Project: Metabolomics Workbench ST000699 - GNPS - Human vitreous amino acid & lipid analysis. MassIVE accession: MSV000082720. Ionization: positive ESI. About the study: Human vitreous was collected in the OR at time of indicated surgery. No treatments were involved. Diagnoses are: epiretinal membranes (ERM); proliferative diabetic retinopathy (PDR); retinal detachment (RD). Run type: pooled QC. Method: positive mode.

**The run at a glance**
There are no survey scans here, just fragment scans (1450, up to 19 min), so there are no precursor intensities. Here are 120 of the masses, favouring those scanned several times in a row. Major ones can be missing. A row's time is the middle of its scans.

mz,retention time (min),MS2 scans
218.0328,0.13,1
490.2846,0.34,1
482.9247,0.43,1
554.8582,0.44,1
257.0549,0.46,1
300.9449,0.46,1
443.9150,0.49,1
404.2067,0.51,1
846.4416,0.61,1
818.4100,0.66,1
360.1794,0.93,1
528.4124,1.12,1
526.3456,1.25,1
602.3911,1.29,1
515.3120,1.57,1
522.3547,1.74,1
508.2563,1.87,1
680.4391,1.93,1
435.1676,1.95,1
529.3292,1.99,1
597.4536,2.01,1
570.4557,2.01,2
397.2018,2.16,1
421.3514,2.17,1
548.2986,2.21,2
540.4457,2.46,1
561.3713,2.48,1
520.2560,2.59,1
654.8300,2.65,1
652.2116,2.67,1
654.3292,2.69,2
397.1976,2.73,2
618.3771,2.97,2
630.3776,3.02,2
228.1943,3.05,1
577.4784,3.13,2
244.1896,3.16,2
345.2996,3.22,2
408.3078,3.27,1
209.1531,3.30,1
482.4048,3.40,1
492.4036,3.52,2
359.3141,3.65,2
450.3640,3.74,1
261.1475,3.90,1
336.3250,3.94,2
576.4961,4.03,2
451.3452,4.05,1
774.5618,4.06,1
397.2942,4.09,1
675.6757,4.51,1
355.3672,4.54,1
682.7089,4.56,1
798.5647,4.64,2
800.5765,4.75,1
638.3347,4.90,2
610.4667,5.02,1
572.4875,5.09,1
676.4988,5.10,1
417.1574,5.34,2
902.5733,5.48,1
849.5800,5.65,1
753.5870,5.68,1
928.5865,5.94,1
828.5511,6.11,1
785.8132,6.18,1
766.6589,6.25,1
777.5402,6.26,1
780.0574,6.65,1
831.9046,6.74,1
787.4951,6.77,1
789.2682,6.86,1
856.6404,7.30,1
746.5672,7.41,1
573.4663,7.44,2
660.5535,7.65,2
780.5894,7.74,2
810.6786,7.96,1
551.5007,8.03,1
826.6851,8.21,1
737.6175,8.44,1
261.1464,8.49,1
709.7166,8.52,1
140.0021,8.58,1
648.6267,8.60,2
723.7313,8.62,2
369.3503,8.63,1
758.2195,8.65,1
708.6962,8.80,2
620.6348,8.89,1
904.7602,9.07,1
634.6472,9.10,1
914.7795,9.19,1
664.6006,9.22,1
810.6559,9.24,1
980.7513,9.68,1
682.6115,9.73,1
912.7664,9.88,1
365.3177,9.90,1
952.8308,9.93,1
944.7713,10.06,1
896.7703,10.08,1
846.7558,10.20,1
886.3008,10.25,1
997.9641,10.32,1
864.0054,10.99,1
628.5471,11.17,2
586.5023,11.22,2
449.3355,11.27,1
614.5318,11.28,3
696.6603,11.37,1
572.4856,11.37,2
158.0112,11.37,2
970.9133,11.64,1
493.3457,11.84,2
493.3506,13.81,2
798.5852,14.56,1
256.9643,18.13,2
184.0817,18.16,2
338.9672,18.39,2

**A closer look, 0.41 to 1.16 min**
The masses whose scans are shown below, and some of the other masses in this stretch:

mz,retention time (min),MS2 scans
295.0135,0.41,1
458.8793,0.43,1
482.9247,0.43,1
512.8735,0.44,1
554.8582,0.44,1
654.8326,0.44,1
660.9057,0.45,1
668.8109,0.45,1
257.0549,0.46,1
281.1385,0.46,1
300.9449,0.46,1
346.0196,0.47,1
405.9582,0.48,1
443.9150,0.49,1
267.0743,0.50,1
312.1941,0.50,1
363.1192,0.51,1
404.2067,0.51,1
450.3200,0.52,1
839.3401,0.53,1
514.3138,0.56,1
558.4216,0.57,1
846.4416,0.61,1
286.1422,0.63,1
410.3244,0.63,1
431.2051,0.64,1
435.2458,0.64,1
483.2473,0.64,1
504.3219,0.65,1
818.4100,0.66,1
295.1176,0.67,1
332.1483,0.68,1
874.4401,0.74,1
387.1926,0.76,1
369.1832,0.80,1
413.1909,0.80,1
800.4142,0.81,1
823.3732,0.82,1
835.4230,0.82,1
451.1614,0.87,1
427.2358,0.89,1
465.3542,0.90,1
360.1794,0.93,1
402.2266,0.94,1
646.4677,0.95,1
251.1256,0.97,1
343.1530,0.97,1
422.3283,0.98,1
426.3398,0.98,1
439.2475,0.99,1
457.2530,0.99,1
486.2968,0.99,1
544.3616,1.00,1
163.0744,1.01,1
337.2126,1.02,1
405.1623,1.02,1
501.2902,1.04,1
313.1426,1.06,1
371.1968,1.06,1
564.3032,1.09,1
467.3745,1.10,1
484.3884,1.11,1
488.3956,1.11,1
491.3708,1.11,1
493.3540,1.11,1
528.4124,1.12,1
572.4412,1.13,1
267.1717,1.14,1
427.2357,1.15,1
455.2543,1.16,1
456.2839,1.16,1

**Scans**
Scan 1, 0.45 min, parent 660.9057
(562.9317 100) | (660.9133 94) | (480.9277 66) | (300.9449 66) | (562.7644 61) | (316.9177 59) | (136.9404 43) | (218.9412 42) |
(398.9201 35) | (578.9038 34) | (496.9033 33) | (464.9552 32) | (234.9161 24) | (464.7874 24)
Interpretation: Reads as inorganic or metal-containing ion.

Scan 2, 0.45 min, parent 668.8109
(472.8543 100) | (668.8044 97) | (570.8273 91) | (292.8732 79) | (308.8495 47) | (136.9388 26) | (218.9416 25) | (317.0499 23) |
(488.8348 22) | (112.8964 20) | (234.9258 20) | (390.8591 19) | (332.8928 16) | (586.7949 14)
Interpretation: Reads as inorganic or metal-containing ion.

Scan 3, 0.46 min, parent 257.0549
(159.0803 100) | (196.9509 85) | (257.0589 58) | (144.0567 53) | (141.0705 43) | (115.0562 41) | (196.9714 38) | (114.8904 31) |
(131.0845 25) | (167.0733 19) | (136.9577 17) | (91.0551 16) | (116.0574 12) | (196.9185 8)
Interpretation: Small ions: 91.0551 C7H7+. Often a marker: 91.0551 (benzyl or tropylium); isomers are possible.

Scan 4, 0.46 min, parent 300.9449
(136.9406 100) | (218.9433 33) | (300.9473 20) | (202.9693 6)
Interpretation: Reads as inorganic or metal-containing ion.

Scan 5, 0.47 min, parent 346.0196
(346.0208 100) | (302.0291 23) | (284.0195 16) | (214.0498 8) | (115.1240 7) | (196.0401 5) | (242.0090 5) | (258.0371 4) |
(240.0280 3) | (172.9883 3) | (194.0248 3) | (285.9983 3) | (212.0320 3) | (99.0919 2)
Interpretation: Reads as metal adduct ion.

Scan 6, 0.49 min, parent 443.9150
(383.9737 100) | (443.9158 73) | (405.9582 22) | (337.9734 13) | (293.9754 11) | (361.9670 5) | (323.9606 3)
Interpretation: Reads as inorganic or metal-containing ion.

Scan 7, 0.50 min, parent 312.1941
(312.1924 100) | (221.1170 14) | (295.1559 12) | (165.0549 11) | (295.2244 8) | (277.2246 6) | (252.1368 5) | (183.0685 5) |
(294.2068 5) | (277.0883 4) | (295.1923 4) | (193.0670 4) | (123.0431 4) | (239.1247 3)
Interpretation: Unknown.

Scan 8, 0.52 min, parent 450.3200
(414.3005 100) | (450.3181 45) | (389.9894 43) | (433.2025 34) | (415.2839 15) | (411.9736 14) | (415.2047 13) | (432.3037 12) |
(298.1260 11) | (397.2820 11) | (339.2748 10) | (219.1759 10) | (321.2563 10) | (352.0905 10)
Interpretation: Tentatively glycodeoxycholic acid, CC(CCC(=O)NCC(=O)O)C1CCC2C3CCC4CC(O)CCC4(C)C3CC(O)C12C (C26H43NO5, [M+H]+). Likely class: Steroids and steroid derivatives.
Fragment ions:
  219.1759 C15H23O+
  321.2563 C24H33+
  414.3005 C26H40NO3+
  415.2839 C26H39O4+
  450.3181 C26H44NO5+ (precursor)
Chance of each structure for C26H43NO5 [M+H]+:
  glycodeoxycholic acid, CC(CCC(=O)NCC(=O)O)C1CCC2C3CCC4CC(O)CCC4(C)C3CC(O)C12C 58%
  not listed 42%

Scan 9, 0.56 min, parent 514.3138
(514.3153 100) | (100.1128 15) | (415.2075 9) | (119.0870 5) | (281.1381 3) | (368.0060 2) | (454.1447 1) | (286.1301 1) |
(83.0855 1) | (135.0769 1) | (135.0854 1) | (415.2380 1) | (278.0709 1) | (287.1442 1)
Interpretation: Small ions: 100.1128 C6H14N+, 83.0855 C6H11+.

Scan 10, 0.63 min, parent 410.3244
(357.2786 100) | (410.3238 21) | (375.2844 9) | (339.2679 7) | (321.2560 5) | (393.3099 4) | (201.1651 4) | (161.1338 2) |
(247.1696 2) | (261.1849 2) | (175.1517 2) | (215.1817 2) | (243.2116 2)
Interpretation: [M+NH4]+ of C24H40O4; probably Deoxycholic acid, CC(CCC(=O)O)C1CCC2C3CCC4CC(O)CCC4(C)C3CC(O)C12C or a near isomer. Likely class: Steroids and steroid derivatives. A better scan would help confirm this.
Fragment ions:
  321.2560 C24H33+
  339.2679 C24H35O+
  357.2786 C24H37O2+
  410.3238 C24H44NO4+ (precursor)
Chance of each structure for C24H40O4 [M+NH4]+:
  Deoxycholic acid, CC(CCC(=O)O)C1CCC2C3CCC4CC(O)CCC4(C)C3CC(O)C12C 30%
  ChenoDeoxyCholic acid, CC(CCC(=O)O)C1CCC2C3C(O)CC4CC(O)CCC4(C)C3CCC12C 6%
  Hyodeoxycholic acid, CC(CCC(=O)O)C1CCC2C3CC(O)C4CC(O)CCC4(C)C3CCC12C 6%
  CC(CCC(=O)O)C1CCC2C3CCC4CC(O)CCC4(C)C3C(O)CC12C 4%
  1beta,3alpha-Dihydroxy-5beta-cholan-24-oic Acid, CC(CCC(=O)O)C1CCC2C3CCC4CC(O)CC(O)C4(C)C3CCC12C 3%
  not listed 51%

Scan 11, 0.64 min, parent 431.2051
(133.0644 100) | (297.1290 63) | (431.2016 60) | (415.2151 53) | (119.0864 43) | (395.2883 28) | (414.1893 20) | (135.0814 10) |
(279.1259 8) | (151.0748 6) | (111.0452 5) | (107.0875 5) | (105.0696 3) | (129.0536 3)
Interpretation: Small ions: 135.0814 C9H11O+, 119.0864 C9H11+, 111.0452 C6H7O2+.

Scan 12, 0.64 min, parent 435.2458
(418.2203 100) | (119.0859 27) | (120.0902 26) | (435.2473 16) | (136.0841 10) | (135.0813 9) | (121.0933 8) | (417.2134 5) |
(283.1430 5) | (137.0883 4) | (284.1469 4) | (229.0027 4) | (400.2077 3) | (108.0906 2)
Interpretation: Losses from the precursor: NH3 to 418.2203. Small ions: 135.0813 C9H11O+, 119.0859 C9H11+. Tentative formulas, best first: C21H36N2NaO6+ 0.23.

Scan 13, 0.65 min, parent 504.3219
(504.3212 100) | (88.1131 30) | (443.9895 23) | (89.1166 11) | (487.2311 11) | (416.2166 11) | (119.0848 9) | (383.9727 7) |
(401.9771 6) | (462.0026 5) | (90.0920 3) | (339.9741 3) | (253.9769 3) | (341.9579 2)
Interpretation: Small ions: 90.0920 C4H12NO+, 88.1131 C5H14N+.

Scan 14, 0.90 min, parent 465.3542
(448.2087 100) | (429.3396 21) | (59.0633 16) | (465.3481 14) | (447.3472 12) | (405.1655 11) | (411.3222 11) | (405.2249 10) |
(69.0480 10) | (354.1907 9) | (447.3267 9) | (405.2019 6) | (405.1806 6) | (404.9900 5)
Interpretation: Tentative composition C28H49O5+. The call may need more than this one scan.

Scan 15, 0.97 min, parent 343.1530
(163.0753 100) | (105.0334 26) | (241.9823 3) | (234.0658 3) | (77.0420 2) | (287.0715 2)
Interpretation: Tentatively Di(propylene glycol) dibenzoate, CC(COCC(C)OC(=O)c1ccccc1)OC(=O)c1ccccc1 (C20H22O5, [M+H]+). Likely class: Benzene and substituted derivatives.
Fragment ions:
  105.0334 C7H5O+
  163.0753 C10H11O2+
Chance of each structure for C20H22O5 [M+H]+:
  Di(propylene glycol) dibenzoate, CC(COCC(C)OC(=O)c1ccccc1)OC(=O)c1ccccc1 68%
  2-(2-benzoyloxypropoxy)propyl benzoate, CC(COC(=O)c1ccccc1)OCC(C)OC(=O)c1ccccc1 9%
  3-(3-benzoyloxypropoxy)propyl benzoate, O=C(OCCCOCCCOC(=O)c1ccccc1)c1ccccc1 8%
  2-(1-benzoyloxypropan-2-yloxy)propyl benzoate, CC(COC(=O)c1ccccc1)OC(C)COC(=O)c1ccccc1 8%
  not listed 7%

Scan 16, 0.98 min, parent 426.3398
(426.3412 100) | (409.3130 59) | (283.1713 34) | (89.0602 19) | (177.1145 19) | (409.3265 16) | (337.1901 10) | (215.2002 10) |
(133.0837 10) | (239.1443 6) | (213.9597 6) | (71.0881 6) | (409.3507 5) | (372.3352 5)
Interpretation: Tentative composition C21H48NO7+. Likely class: Organooxygen compounds. A better scan would help confirm this.
Fragment ions:
  89.0602 C4H9O2+
  215.2002 C13H27O2+
  409.3130 C21H45O7+
  426.3412 C21H48NO7+ (precursor)

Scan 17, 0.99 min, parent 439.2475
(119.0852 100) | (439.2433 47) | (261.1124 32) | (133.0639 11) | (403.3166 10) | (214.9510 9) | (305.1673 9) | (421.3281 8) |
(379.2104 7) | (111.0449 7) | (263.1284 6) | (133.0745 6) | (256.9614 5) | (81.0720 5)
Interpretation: Small ions: 119.0852 C9H11+, 111.0449 C6H7O2+.

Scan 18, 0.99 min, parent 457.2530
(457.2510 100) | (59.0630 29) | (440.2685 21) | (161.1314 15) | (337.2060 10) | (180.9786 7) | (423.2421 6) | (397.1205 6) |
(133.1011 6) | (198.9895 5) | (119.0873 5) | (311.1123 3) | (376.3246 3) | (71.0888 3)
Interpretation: Small ions: 133.1011 C10H13+.

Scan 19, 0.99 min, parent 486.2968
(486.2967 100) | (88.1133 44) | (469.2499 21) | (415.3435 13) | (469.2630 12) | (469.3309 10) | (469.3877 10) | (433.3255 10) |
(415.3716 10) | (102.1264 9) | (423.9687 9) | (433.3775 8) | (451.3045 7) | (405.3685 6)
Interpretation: Small ions: 102.1264 C6H16N+, 88.1133 C5H14N+.

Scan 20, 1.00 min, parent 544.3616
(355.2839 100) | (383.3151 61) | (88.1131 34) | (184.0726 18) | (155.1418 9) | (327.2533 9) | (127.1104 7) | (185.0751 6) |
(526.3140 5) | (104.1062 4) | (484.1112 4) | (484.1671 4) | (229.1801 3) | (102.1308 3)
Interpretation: Small ions: 88.1131 C5H14N+. Tentative formulas, best first: C32H50NO6+ 0.37.

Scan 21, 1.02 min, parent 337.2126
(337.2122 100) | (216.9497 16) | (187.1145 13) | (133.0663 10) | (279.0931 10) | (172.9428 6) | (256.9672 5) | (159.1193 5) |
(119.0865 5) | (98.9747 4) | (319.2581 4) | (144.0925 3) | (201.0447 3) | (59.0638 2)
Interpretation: Tentative composition C18H34KO3+. Another ion of the same compound would help confirm this.

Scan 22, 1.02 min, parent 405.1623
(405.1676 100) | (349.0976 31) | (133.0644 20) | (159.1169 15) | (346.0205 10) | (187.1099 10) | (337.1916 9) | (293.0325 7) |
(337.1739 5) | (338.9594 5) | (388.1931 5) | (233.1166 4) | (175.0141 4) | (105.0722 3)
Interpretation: Small ions: 159.1169 C12H15+.

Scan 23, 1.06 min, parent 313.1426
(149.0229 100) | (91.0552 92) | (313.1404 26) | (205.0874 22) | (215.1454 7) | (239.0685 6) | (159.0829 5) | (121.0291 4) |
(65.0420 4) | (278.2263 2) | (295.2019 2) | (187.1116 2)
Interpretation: [M+H]+ of C19H20O4; probably Benzyl butyl phthalate, CCCCOC(=O)c1ccccc1C(=O)OCc1ccccc1 or a near isomer. Likely class: Benzene and substituted derivatives.
Fragment ions:
  91.0552 C7H7+
  121.0291 C7H5O2+
  149.0229 C8H5O3+
  205.0874 C12H13O3+
  239.0685 C15H11O3+
  313.1404 C19H21O4+ (precursor)
Chance of each structure for C19H20O4 [M+H]+:
  Benzyl butyl phthalate, CCCCOC(=O)c1ccccc1C(=O)OCc1ccccc1 45%
  not listed 55%

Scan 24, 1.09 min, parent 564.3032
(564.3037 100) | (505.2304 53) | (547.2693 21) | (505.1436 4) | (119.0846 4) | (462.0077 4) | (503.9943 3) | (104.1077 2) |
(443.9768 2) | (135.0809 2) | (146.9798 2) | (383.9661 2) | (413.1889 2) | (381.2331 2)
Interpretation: Tentatively the lipid LPC 20:5 (C28H48NO7P, [M+Na]+).
Fragment ions:
  104.1077 C5H14NO+
  119.0846 C9H11+
  135.0809 C9H11O+
  505.2304 C25H39NaO7P+
  564.3037 C28H48NNaO7P+ (precursor)

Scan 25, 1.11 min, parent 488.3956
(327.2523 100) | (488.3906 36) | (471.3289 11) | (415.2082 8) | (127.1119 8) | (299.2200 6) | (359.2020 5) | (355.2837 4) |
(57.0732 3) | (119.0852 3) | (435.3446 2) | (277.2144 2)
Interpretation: Tentative composition C27H54NO6+.
Fragment ions:
  127.1119 C8H15O+
  299.2200 C17H31O4+
  327.2523 C19H35O4+
  355.2837 C21H39O4+
  488.3906 C27H54NO6+ (precursor)

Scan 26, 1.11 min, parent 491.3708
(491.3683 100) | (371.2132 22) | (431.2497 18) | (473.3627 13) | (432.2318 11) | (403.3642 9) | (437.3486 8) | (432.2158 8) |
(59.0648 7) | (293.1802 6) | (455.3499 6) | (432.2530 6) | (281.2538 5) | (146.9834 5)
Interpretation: Tentative composition C30H51O5+.

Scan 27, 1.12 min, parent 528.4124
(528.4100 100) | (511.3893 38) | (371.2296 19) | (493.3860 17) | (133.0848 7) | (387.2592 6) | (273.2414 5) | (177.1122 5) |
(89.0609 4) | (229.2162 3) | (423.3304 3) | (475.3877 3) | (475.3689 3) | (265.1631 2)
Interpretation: Tentative composition C26H58NO9+.

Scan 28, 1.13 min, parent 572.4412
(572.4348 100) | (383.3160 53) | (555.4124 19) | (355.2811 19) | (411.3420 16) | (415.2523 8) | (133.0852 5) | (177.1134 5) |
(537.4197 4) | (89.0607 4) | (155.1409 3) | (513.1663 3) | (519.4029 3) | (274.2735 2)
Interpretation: Losses from the precursor: NH3 to 555.4124. Tentative formulas, best first: C34H58N3O4+ 0.75. Under C34H58N3O4+: fragment formulas: 555.4124 C34H55N2O4+, 383.3160 C23H43O4+, 355.2811 C21H39O4+, 274.2735 C16H36NO2+.

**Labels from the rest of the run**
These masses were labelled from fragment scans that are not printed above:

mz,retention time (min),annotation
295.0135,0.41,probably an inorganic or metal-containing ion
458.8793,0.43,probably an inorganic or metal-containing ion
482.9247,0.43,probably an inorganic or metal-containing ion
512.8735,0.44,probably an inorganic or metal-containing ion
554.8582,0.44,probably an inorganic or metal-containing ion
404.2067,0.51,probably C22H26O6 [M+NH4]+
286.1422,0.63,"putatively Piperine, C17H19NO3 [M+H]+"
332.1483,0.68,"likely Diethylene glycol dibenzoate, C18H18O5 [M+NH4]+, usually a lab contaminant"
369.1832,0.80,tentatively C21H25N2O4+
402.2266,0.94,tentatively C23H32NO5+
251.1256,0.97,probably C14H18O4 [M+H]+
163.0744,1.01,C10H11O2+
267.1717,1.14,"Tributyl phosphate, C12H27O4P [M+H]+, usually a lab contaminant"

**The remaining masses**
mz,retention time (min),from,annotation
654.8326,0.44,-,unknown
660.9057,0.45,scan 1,probably an inorganic or metal-containing ion
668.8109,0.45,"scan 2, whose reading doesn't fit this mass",unknown
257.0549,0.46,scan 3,unknown
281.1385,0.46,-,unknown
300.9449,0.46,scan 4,probably an inorganic or metal-containing ion
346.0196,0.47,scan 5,probably a metal adduct ion
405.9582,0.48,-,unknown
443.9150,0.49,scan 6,probably an inorganic or metal-containing ion
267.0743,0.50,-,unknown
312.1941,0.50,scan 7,unknown
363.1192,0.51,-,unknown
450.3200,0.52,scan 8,"tentatively glycodeoxycholic acid, C26H43NO5 [M+H]+"
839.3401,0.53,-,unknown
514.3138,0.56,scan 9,unknown
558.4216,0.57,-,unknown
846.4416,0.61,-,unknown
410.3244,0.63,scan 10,"likely Deoxycholic acid or an isomer, C24H40O4 [M+NH4]+"
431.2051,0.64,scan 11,unknown
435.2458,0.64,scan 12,unknown
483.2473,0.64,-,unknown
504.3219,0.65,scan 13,unknown
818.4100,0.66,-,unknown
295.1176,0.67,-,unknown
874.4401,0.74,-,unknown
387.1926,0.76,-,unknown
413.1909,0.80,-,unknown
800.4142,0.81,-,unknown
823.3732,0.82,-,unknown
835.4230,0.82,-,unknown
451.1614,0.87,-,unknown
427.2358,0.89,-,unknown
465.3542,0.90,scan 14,tentatively C28H49O5+
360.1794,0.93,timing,"probably [M+NH4]+ of the molecule that gives 343.1530 (tentatively Di(propylene glycol) dibenzoate), usually a lab contaminant"
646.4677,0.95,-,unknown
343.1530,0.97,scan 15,"tentatively Di(propylene glycol) dibenzoate, C20H22O5 [M+H]+, usually a lab contaminant"
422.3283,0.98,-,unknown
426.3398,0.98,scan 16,tentatively C21H48NO7+
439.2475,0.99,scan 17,unknown
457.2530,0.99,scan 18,unknown
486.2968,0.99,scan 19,unknown
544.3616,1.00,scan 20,unknown
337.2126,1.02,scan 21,tentatively C18H34KO3+
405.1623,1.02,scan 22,unknown
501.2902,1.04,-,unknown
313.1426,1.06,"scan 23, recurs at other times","likely Benzyl butyl phthalate or an isomer, C19H20O4 [M+H]+, usually a lab contaminant (perhaps background, or a peak's tail)"
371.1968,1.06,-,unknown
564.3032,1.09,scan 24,"tentatively LPC 20:5, C28H48NO7P [M+Na]+"
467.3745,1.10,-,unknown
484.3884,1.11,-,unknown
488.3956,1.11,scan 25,tentatively C27H54NO6+
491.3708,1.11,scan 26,tentatively C30H51O5+
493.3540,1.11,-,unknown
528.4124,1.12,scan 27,tentatively C26H58NO9+
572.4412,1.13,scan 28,unknown
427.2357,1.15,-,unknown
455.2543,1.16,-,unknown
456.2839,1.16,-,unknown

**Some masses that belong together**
- At 0.97 min, 2 masses probably come from one molecule, tentatively Di(propylene glycol) dibenzoate (C20H22O5), usually a lab contaminant: 343.1530 [M+H]+ and 360.1794 [M+NH4]+.